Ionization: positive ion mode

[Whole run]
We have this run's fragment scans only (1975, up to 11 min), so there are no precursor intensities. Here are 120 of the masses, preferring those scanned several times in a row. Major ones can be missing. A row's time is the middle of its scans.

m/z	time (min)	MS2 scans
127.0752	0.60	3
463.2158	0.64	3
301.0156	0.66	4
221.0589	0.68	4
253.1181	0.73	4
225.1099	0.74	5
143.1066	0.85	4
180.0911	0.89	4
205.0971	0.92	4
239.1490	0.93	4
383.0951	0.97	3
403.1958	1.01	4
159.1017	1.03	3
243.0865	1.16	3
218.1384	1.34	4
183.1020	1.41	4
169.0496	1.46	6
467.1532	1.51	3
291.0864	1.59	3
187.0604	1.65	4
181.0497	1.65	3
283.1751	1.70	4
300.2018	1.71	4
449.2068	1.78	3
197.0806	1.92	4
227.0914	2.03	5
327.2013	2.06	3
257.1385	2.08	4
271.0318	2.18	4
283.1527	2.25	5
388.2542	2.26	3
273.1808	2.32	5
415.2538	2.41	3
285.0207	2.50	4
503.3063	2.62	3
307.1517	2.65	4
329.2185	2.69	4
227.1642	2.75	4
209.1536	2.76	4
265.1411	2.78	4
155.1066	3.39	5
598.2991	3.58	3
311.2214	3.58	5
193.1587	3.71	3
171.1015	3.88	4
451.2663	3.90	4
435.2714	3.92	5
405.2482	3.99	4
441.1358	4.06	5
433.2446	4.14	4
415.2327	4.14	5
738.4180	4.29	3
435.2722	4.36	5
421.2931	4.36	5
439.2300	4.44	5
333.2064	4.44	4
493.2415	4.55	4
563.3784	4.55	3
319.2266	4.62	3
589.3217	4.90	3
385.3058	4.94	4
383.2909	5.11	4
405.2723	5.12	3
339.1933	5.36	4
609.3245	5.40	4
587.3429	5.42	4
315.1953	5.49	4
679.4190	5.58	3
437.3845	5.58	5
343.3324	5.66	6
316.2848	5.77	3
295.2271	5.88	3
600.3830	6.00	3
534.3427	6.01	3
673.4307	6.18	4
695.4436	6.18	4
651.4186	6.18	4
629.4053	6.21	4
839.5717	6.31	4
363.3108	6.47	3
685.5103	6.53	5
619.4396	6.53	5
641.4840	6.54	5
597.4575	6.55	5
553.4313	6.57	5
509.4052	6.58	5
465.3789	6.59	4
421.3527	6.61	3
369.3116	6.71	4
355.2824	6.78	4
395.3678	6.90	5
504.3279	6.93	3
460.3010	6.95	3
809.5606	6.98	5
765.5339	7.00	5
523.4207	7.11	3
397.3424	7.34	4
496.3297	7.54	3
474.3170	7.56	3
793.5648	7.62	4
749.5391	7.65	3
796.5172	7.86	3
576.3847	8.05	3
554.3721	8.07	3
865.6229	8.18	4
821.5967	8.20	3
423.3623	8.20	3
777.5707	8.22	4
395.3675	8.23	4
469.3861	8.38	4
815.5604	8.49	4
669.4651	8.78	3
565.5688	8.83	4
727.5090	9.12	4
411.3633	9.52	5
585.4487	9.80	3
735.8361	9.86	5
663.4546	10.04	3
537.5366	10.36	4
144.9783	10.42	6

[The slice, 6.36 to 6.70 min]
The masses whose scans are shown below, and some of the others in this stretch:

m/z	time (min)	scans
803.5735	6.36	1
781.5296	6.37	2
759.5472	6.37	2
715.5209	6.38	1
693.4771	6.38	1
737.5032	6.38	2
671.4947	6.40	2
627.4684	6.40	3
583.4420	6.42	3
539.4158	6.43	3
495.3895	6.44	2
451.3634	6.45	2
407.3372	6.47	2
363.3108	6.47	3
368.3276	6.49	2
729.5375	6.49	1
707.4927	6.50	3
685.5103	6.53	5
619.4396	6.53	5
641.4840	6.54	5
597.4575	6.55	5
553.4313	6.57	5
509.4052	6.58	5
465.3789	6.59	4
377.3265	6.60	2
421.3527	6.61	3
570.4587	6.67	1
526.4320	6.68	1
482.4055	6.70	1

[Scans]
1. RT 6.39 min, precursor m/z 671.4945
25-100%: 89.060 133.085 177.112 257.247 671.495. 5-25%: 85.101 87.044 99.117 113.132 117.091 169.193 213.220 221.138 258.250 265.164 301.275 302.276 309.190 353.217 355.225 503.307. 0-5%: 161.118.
C34H71O12+; most likely C34H70O12 as [M+H]+. No structure assigned. (p = 0.96). Class: Organooxygen compounds.
Peak assignments:
- 85.101: C6H13+
- 87.044: C4H7O2+
- 89.060: C4H9O2+
- 99.117: C7H15+
- 113.132: C8H17+
- 117.091: C6H13O2+
- 133.085: C6H13O3+
- 213.220: C14H29O+
- 221.138: C10H21O5+
- 257.247: C16H33O2+
- 265.164: C12H25O6+
- 309.190: C14H29O7+
- 353.217: C16H33O8+
- 355.225: C23H31O3+
- 503.307: C22H47O12+
- 671.495: C34H71O12+ (precursor)
Ranked candidates for C34H70O12 [M+H]+:
- CCCCCCCCCCCCOCCOCCOCCOCCOCCOCCOCCOCCOCCOCCOCCO 0.45
- something else 0.55

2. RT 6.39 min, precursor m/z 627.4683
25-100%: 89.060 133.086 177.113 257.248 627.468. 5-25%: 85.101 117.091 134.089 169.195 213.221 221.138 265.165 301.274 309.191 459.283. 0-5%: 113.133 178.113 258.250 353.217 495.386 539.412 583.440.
C32H67O11+; most likely C32H66O11 as [M+H]+. No structure assigned. (p = 0.98). Class: Organooxygen compounds.
Peak assignments:
- 85.101: C6H13+
- 89.060: C4H9O2+
- 113.133: C8H17+
- 117.091: C6H13O2+
- 133.086: C6H13O3+
- 169.195: C12H25+
- 213.221: C14H29O+
- 221.138: C10H21O5+
- 257.248: C16H33O2+
- 265.165: C12H25O6+
- 301.274: C18H37O3+
- 309.191: C14H29O7+
- 353.217: C16H33O8+
- 539.412: C28H59O9+ loss of C4H8O2
- 583.440: C30H63O10+ loss of C2H4O
- 627.468: C32H67O11+ (precursor)
Ranked candidates for C32H66O11 [M+H]+:
- CCCCCCCCCCCCOCCOCCOCCOCCOCCOCCOCCOCCOCCOCCO 0.46
- something else 0.54

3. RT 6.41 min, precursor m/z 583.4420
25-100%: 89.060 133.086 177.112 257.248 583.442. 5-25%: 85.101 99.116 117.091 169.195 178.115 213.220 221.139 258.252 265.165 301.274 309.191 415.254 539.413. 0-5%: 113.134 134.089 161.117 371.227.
[M+H]+ of C30H62O10; a weak lead is Polidocanol, CCCCCCCCCCCCOCCOCCOCCOCCOCCOCCOCCOCCOCCO or something close to it. (p = 0.58). Class: Organooxygen compounds.
Peak assignments:
- 85.101: C6H13+
- 89.060: C4H9O2+
- 99.116: C7H15+
- 117.091: C6H13O2+
- 133.086: C6H13O3+
- 161.117: C8H17O3+
- 169.195: C12H25+
- 213.220: C14H29O+
- 221.139: C10H21O5+
- 257.248: C16H33O2+
- 265.165: C12H25O6+
- 301.274: C18H37O3+
- 309.191: C14H29O7+
- 371.227: C16H35O9+
- 415.254: C18H39O10+
- 539.413: C28H59O9+ loss of C2H4O
- 583.442: C30H63O10+ (precursor)

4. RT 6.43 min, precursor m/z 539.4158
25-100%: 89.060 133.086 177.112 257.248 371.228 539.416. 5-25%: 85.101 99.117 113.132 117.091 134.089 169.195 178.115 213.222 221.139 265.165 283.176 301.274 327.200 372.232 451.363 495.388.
[M+H]+ of C28H58O9; a weak lead is Octaethylene glycol monododecyl ether, CCCCCCCCCCCCOCCOCCOCCOCCOCCOCCOCCOCCO or something close to it. (p = 0.51). Class: Organooxygen compounds.
Peak assignments:
- 85.101: C6H13+
- 89.060: C4H9O2+
- 99.117: C7H15+
- 113.132: C8H17+
- 117.091: C6H13O2+
- 133.086: C6H13O3+
- 169.195: C12H25+
- 221.139: C10H21O5+
- 257.248: C16H33O2+
- 265.165: C12H25O6+
- 301.274: C18H37O3+
- 327.200: C14H31O8+
- 371.228: C16H35O9+
- 451.363: C24H51O7+ loss of C4H8O2
- 495.388: C26H55O8+ loss of C2H4O
- 539.416: C28H59O9+ (precursor)

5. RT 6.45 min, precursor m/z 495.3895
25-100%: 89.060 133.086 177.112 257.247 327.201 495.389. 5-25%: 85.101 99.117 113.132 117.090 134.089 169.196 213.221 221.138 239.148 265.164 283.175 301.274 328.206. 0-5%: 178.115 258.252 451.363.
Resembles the [M+H]+ spectrum of Laureth-5 (CCCCCCCCCCCCOCCOCCOCCOCCOCCO, m/z 407.3367); the precursor differs by +C4H8O2. (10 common, 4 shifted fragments) Formula C26H54O8, [M+H]+. The link is tentative.
Peak assignments:
- 85.101: C6H13+
- 89.060: C4H9O2+
- 99.117: C7H15+
- 113.132: C8H17+
- 117.090: C6H13O2+
- 133.086: C6H13O3+
- 169.196: C12H25+
- 221.138: C10H21O5+
- 239.148: C10H23O6+
- 257.247: C16H33O2+
- 265.164: C12H25O6+
- 283.175: C12H27O7+
- 327.201: C14H31O8+
- 495.389: C26H55O8+ (precursor)

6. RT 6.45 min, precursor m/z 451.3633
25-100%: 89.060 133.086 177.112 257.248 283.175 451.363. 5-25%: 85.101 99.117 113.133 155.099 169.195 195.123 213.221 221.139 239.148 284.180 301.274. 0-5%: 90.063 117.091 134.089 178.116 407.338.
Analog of Laureth-5 (CCCCCCCCCCCCOCCOCCOCCOCCOCCO); mass difference +44.0262, +C2H4O. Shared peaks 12, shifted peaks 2. That gives C24H50O7 ([M+H]+). The scaffold is a hypothesis.
Peak assignments:
- 85.101: C6H13+
- 99.117: C7H15+
- 113.133: C8H17+
- 117.091: C6H13O2+
- 169.195: C12H25+
- 195.123: C8H19O5+
- 213.221: C14H29O+
- 239.148: C10H23O6+
- 283.175: C12H27O7+
- 407.338: C22H47O6+ loss of C2H4O
- 451.363: C24H51O7+ (precursor)

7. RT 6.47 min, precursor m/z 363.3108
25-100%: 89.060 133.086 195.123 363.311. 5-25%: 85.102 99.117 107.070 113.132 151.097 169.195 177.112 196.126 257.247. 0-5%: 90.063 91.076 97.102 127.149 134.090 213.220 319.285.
[M+H]+ of C20H42O5; a weak lead is 3,6,9,12-Tetraoxatetracosan-1-ol, CCCCCCCCCCCCOCCOCCOCCOCCO or something close to it. (p = 0.58). Class: Organooxygen compounds.
Peak assignments:
- 85.102: C6H13+
- 99.117: C7H15+
- 107.070: C4H11O3+
- 113.132: C8H17+
- 151.097: C6H15O4+
- 169.195: C12H25+
- 195.123: C8H19O5+
- 257.247: C16H33O2+
- 363.311: C20H43O5+ (precursor)
Ranked candidates for C20H42O5 [M+H]+:
- 3,6,9,12-Tetraoxatetracosan-1-ol, CCCCCCCCCCCCOCCOCCOCCOCCO 0.41
- something else 0.59

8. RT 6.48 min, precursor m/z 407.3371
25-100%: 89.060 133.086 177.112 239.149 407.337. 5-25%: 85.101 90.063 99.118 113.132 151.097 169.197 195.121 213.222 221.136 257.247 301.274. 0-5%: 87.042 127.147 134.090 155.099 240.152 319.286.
C22H46O6, seen as [M+H]+. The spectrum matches Laureth-5, CCCCCCCCCCCCOCCOCCOCCOCCOCCO (MSI level 2). Branching and double-bond position are not determined by this spectrum. Class: Organic oxygen compounds > Organooxygen compounds.
Peak assignments:
- 85.101: C6H13+
- 99.118: C7H15+
- 113.132: C8H17+
- 151.097: C6H15O4+
- 239.149: C10H23O6+
- 407.337: C22H47O6+ (precursor)

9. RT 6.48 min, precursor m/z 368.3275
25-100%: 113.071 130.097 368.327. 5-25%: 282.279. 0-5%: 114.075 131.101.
C21H42N3O2+; most likely C21H41N3O2 as [M+H]+. No structure assigned. (p = 0.94).
Peak assignments:
- 113.071: C5H9N2O+
- 130.097: C5H12N3O+
- 282.279: C18H36NO+ loss of C3H6N2O
- 368.327: C21H42N3O2+ (precursor)
Ranked candidates for C21H41N3O2 [M+H]+:
- CCCCCCCCCCCCCCCC(=O)NCCN1CCNC1=O (in silico) 0.24
- something else 0.76

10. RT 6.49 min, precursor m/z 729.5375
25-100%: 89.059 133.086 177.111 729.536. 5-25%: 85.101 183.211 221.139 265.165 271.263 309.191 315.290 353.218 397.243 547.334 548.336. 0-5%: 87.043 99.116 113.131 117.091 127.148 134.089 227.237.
[M+H]+ of C37H76O13; a weak lead is CCCCCCCCCCCCCOCCOCCOCCOCCOCCOCCOCCOCCOCCOCCOCCOCCO or something close to it. (p = 0.51). Class: Organooxygen compounds.
Peak assignments:
- 85.101: C6H13+
- 87.043: C4H7O2+
- 89.059: C4H9O2+
- 99.116: C7H15+
- 113.131: C8H17+
- 117.091: C6H13O2+
- 127.148: C9H19+
- 133.086: C6H13O3+
- 183.211: C13H27+
- 221.139: C10H21O5+
- 227.237: C15H31O+
- 265.165: C12H25O6+
- 271.263: C17H35O2+
- 309.191: C14H29O7+
- 315.290: C19H39O3+
- 397.243: C18H37O9+
- 547.334: C24H51O13+
- 729.536: C37H77O13+ (precursor)
Ranked candidates for C37H76O13 [M+H]+:
- CCCCCCCCCCCCCOCCOCCOCCOCCOCCOCCOCCOCCOCCOCCOCCOCCO 0.36
- CC(C)CCCCCCCCCCOCCOCCOCCOCCOCCOCCOCCOCCOCCOCCOCCOCCO 0.06
- CCCCCCC(CCCCC)COCCOCCOCCOCCOCCOCCOCCOCCOCCOCCOCCOCCO 0.05
- CCCCCCCC(CCCCC)OCCOCCOCCOCCOCCOCCOCCOCCOCCOCCOCCOCCO 0.04
- something else 0.49

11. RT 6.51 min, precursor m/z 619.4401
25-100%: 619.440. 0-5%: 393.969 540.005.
Tentative composition C31H64NaO10+. Another ion of the same compound would help confirm this.

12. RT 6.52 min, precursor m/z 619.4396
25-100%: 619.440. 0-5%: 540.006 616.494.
Tentative composition C31H64NaO10+. Another ion of the same compound would help confirm this.

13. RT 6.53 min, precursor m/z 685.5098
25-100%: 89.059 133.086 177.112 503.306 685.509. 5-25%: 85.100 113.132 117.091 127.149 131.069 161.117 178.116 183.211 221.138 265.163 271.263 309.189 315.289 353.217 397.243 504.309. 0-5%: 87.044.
[M+H]+ of C35H72O12; a weak lead is CCCCCCCCCCCCCOCCOCCOCCOCCOCCOCCOCCOCCOCCOCCOCCO or something close to it. (p = 0.51). Class: Organooxygen compounds.
Peak assignments:
- 87.044: C4H7O2+
- 89.059: C4H9O2+
- 113.132: C8H17+
- 117.091: C6H13O2+
- 127.149: C9H19+
- 133.086: C6H13O3+
- 161.117: C8H17O3+
- 183.211: C13H27+
- 221.138: C10H21O5+
- 265.163: C12H25O6+
- 271.263: C17H35O2+
- 309.189: C14H29O7+
- 315.289: C19H39O3+
- 353.217: C16H33O8+
- 397.243: C18H37O9+
- 503.306: C22H47O12+
- 685.509: C35H73O12+ (precursor)
Ranked candidates for C35H72O12 [M+H]+:
- CCCCCCCCCCCCCOCCOCCOCCOCCOCCOCCOCCOCCOCCOCCOCCO 0.37
- CC(C)CCCCCCCCCCOCCOCCOCCOCCOCCOCCOCCOCCOCCOCCOCCO 0.04
- something else 0.59

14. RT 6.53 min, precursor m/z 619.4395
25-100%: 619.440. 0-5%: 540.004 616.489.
Tentative composition C31H64NaO10+. Another ion of the same compound would help confirm this.

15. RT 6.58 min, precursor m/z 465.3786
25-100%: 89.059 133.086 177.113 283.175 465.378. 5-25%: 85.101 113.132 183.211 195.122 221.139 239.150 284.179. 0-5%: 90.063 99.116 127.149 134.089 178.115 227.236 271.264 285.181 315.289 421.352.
C25H53O7+; most likely C25H52O7 as [M+H]+. No structure assigned. (p = 0.99).
Peak assignments:
- 85.101: C6H13+
- 99.116: C7H15+
- 113.132: C8H17+
- 127.149: C9H19+
- 183.211: C13H27+
- 195.122: C8H19O5+
- 239.150: C10H23O6+
- 283.175: C12H27O7+
- 315.289: C19H39O3+
- 465.378: C25H53O7+ (precursor)
Ranked candidates for C25H52O7 [M+H]+:
- CCCCCCCCCCCCCOCCOCCOCCOCCOCCOCCO 0.34
- CC(C)CCCCCCCCCCOCCOCCOCCOCCOCCOCCO 0.13
- something else 0.53

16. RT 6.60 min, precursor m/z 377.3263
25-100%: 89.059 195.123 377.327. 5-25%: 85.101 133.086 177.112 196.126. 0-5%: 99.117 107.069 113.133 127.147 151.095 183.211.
C21H45O5+; most likely C21H44O5 as [M+H]+. No structure assigned. (p = 0.98). Class: Organooxygen compounds.
Peak assignments:
- 85.101: C6H13+
- 107.069: C4H11O3+
- 113.133: C8H17+
- 151.095: C6H15O4+
- 195.123: C8H19O5+
- 377.327: C21H45O5+ (precursor)
Ranked candidates for C21H44O5 [M+H]+:
- 2-[2-[2-(2-tridecoxyethoxy)ethoxy]ethoxy]ethanol, CCCCCCCCCCCCCOCCOCCOCCOCCO 0.43
- 2-[2-[2-[2-(11-methyldodecoxy)ethoxy]ethoxy]ethoxy]ethanol, CC(C)CCCCCCCCCCOCCOCCOCCOCCO 0.05
- something else 0.52

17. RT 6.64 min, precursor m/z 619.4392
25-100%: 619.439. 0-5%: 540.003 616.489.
The ion is C31H64NaO10+. Another ion of the same compound would help confirm this.

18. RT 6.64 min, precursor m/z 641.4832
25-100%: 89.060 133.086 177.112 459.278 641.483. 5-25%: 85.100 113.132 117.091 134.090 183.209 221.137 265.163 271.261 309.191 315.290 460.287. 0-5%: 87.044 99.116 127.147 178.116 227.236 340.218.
[M+H]+ of C33H68O11; a weak lead is C13-Alcohol-10-ethoxylate, CCCCCCCCCCCCCOCCOCCOCCOCCOCCOCCOCCOCCOCCOCCO or something close to it. (p = 0.51). Class: Organooxygen compounds.
Peak assignments:
- 85.100: C6H13+
- 87.044: C4H7O2+
- 89.060: C4H9O2+
- 99.116: C7H15+
- 113.132: C8H17+
- 117.091: C6H13O2+
- 127.147: C9H19+
- 133.086: C6H13O3+
- 183.209: C13H27+
- 221.137: C10H21O5+
- 227.236: C15H31O+
- 265.163: C12H25O6+
- 271.261: C17H35O2+
- 309.191: C14H29O7+
- 315.290: C19H39O3+
- 459.278: C20H43O11+
- 641.483: C33H69O11+ (precursor)
Ranked candidates for C33H68O11 [M+H]+:
- C13-Alcohol-10-ethoxylate, CCCCCCCCCCCCCOCCOCCOCCOCCOCCOCCOCCOCCOCCOCCO 0.34
- CC(C)CCCCCCCCCCOCCOCCOCCOCCOCCOCCOCCOCCOCCOCCO 0.03
- something else 0.63

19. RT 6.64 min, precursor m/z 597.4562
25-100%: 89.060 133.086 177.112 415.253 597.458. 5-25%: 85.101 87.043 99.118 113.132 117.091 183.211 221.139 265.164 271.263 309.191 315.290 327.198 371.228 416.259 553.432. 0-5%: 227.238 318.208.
C31H65O10+; most likely C31H64O10 as [M+H]+. No structure assigned. (p = 0.84). Class: Organooxygen compounds.
Peak assignments:
- 85.101: C6H13+
- 87.043: C4H7O2+
- 89.060: C4H9O2+
- 113.132: C8H17+
- 117.091: C6H13O2+
- 133.086: C6H13O3+
- 183.211: C13H27+
- 221.139: C10H21O5+
- 265.164: C12H25O6+
- 271.263: C17H35O2+
- 309.191: C14H29O7+
- 315.290: C19H39O3+
- 371.228: C16H35O9+
- 415.253: C18H39O10+
- 553.432: C29H61O9+ loss of C2H4O
- 597.458: C31H65O10+ (precursor)
Ranked candidates for C31H64O10 [M+H]+:
- CCCCCCCCCCCCCOCCOCCOCCOCCOCCOCCOCCOCCOCCO 0.35
- CCCCCCCCCCC(C)COCCOCCOCCOCCOCCOCCOCCOCCOCCO 0.04
- CC(C)CCCCCCCCCCOCCOCCOCCOCCOCCOCCOCCOCCOCCO 0.04
- CCCCCCCC(CCCCC)OCCOCCOCCOCCOCCOCCOCCOCCOCCO 0.03
- something else 0.54

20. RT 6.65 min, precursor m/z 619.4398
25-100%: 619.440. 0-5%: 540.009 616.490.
Comes out with scan 19, and the two masses fit one molecule, C31H64O10, as [M+H]+ there and [M+Na]+ here. So this ion is probably C31H64NaO10+.

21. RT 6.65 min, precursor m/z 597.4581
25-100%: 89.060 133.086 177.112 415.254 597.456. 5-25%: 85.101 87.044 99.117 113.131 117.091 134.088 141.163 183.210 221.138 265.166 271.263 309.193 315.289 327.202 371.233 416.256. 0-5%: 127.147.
C31H65O10+; most likely C31H64O10 as [M+H]+. No structure assigned. (p = 0.84). Class: Organooxygen compounds.
Peak assignments:
- 85.101: C6H13+
- 87.044: C4H7O2+
- 89.060: C4H9O2+
- 99.117: C7H15+
- 117.091: C6H13O2+
- 127.147: C9H19+
- 133.086: C6H13O3+
- 141.163: C10H21+
- 183.210: C13H27+
- 221.138: C10H21O5+
- 271.263: C17H35O2+
- 315.289: C19H39O3+
- 327.202: C14H31O8+
- 415.254: C18H39O10+
- 597.456: C31H65O10+ (precursor)
Ranked candidates for C31H64O10 [M+H]+:
- CCCCCCCCCCCCCOCCOCCOCCOCCOCCOCCOCCOCCOCCO 0.35
- CCCCCCCCCCC(C)COCCOCCOCCOCCOCCOCCOCCOCCOCCO 0.04
- CC(C)CCCCCCCCCCOCCOCCOCCOCCOCCOCCOCCOCCOCCO 0.04
- CCCCCCCC(CCCCC)OCCOCCOCCOCCOCCOCCOCCOCCOCCO 0.03
- something else 0.54

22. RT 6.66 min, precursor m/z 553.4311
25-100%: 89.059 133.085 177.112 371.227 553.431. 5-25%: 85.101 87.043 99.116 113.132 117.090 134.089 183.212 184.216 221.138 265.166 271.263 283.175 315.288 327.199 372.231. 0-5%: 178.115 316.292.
C29H61O9+; most likely C29H60O9 as [M+H]+. No structure assigned. (p = 0.98). Class: Organooxygen compounds.
Peak assignments:
- 85.101: C6H13+
- 87.043: C4H7O2+
- 89.059: C4H9O2+
- 99.116: C7H15+
- 113.132: C8H17+
- 117.090: C6H13O2+
- 133.085: C6H13O3+
- 221.138: C10H21O5+
- 271.263: C17H35O2+
- 283.175: C12H27O7+
- 315.288: C19H39O3+
- 371.227: C16H35O9+
- 553.431: C29H61O9+ (precursor)
Ranked candidates for C29H60O9 [M+H]+:
- CCCCCCCCCCCCCOCCOCCOCCOCCOCCOCCOCCOCCO 0.36
- CC(C)CCCCCCCCCCOCCOCCOCCOCCOCCOCCOCCOCCO 0.05
- something else 0.59

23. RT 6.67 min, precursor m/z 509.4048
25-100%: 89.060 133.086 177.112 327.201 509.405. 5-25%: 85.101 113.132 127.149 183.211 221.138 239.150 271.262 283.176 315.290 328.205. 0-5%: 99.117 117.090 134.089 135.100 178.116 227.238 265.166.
C27H57O8+; most likely C27H56O8 as [M+H]+. No structure assigned. (p = 0.90).
Peak assignments:
- 85.101: C6H13+
- 99.117: C7H15+
- 113.132: C8H17+
- 127.149: C9H19+
- 183.211: C13H27+
- 271.262: C17H35O2+
- 283.176: C12H27O7+
- 315.290: C19H39O3+
- 327.201: C14H31O8+
- 509.405: C27H57O8+ (precursor)
Ranked candidates for C27H56O8 [M+H]+:
- CCCCCCCCCCCCCOCCOCCOCCOCCOCCOCCOCCO 0.27
- CC(C)CCCCCCCCCCOCCOCCOCCOCCOCCOCCOCCO 0.11
- something else 0.62

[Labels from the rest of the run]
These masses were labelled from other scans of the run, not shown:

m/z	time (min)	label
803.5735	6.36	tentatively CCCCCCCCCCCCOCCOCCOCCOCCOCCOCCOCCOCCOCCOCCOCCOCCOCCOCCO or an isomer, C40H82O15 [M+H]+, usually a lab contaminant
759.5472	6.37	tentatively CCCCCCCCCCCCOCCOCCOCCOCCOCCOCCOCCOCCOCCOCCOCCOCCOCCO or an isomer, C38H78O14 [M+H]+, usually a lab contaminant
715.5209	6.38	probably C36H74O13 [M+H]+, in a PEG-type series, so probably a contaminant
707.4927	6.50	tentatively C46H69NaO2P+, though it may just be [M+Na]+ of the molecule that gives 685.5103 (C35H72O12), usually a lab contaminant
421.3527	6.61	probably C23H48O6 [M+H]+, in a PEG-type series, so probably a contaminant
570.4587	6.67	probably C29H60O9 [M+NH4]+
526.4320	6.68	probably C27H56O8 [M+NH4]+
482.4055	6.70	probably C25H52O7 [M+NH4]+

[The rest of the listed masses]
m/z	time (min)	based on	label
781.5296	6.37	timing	probably [M+Na]+ of the molecule that gives 759.5472 (C38H78O14), usually a lab contaminant
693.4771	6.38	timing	probably [M+Na]+ of the molecule that gives 671.4947 (C34H70O12), in a PEG-type series, so probably a contaminant
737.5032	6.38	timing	probably [M+Na]+ of the molecule that gives 715.5209 (C36H74O13), in a PEG-type series, so probably a contaminant
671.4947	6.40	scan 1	probably C34H70O12 [M+H]+, in a PEG-type series, so probably a contaminant
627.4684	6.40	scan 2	probably C32H66O11 [M+H]+, in a PEG-type series, so probably a contaminant
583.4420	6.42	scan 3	tentatively Polidocanol or an isomer, C30H62O10 [M+H]+, usually a lab contaminant
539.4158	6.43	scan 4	tentatively Octaethylene glycol monododecyl ether or an isomer, C28H58O9 [M+H]+, usually a lab contaminant
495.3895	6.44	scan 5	probably C26H54O8 [M+H]+, in a PEG-type series, so probably a contaminant
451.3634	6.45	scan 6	probably C24H50O7 [M+H]+, in a PEG-type series, so probably a contaminant
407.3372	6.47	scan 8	putatively Laureth-5 or an isomer, C22H46O6 [M+H]+, usually a lab contaminant
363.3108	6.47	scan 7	tentatively 3,6,9,12-Tetraoxatetracosan-1-ol or an isomer, C20H42O5 [M+H]+, usually a lab contaminant
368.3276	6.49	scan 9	probably C21H41N3O2 [M+H]+
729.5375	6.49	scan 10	tentatively CCCCCCCCCCCCCOCCOCCOCCOCCOCCOCCOCCOCCOCCOCCOCCOCCO or an isomer, C37H76O13 [M+H]+, usually a lab contaminant
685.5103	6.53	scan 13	tentatively CCCCCCCCCCCCCOCCOCCOCCOCCOCCOCCOCCOCCOCCOCCOCCO or an isomer, C35H72O12 [M+H]+, usually a lab contaminant
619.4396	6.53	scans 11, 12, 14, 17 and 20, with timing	probably [M+Na]+ of the molecule that gives 597.4575 (C31H64O10), in a PEG-type series, so probably a contaminant
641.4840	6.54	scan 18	tentatively C13-Alcohol-10-ethoxylate or an isomer, C33H68O11 [M+H]+, usually a lab contaminant
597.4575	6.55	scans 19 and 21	probably C31H64O10 [M+H]+, in a PEG-type series, so probably a contaminant
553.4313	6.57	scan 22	probably C29H60O9 [M+H]+, in a PEG-type series, so probably a contaminant
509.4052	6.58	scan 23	probably C27H56O8 [M+H]+, in a PEG-type series, so probably a contaminant
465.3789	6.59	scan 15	probably C25H52O7 [M+H]+, in a PEG-type series, so probably a contaminant
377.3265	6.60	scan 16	probably C21H44O5 [M+H]+, in a PEG-type series, so probably a contaminant

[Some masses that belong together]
- At 6.37 min, 2 masses probably come from one molecule, tentatively CCCCCCCCCCCCOCCOCCOCCOCCOCCOCCOCCOCCOCCOCCOCCOCCOCCO or an isomer (C38H78O14), usually a lab contaminant: 759.5472 [M+H]+ and 781.5296 [M+Na]+.
- At 6.38 min, 2 masses probably come from one molecule, C36H74O13, in a PEG-type series, so probably a contaminant: 715.5209 [M+H]+ and 737.5032 [M+Na]+.
- At 6.40 min, 2 masses probably come from one molecule, C34H70O12, in a PEG-type series, so probably a contaminant: 671.4947 [M+H]+ and 693.4771 [M+Na]+.
- At 6.55 min, 2 masses probably come from one molecule, C31H64O10, in a PEG-type series, so probably a contaminant: 597.4575 [M+H]+ and 619.4396 [M+Na]+.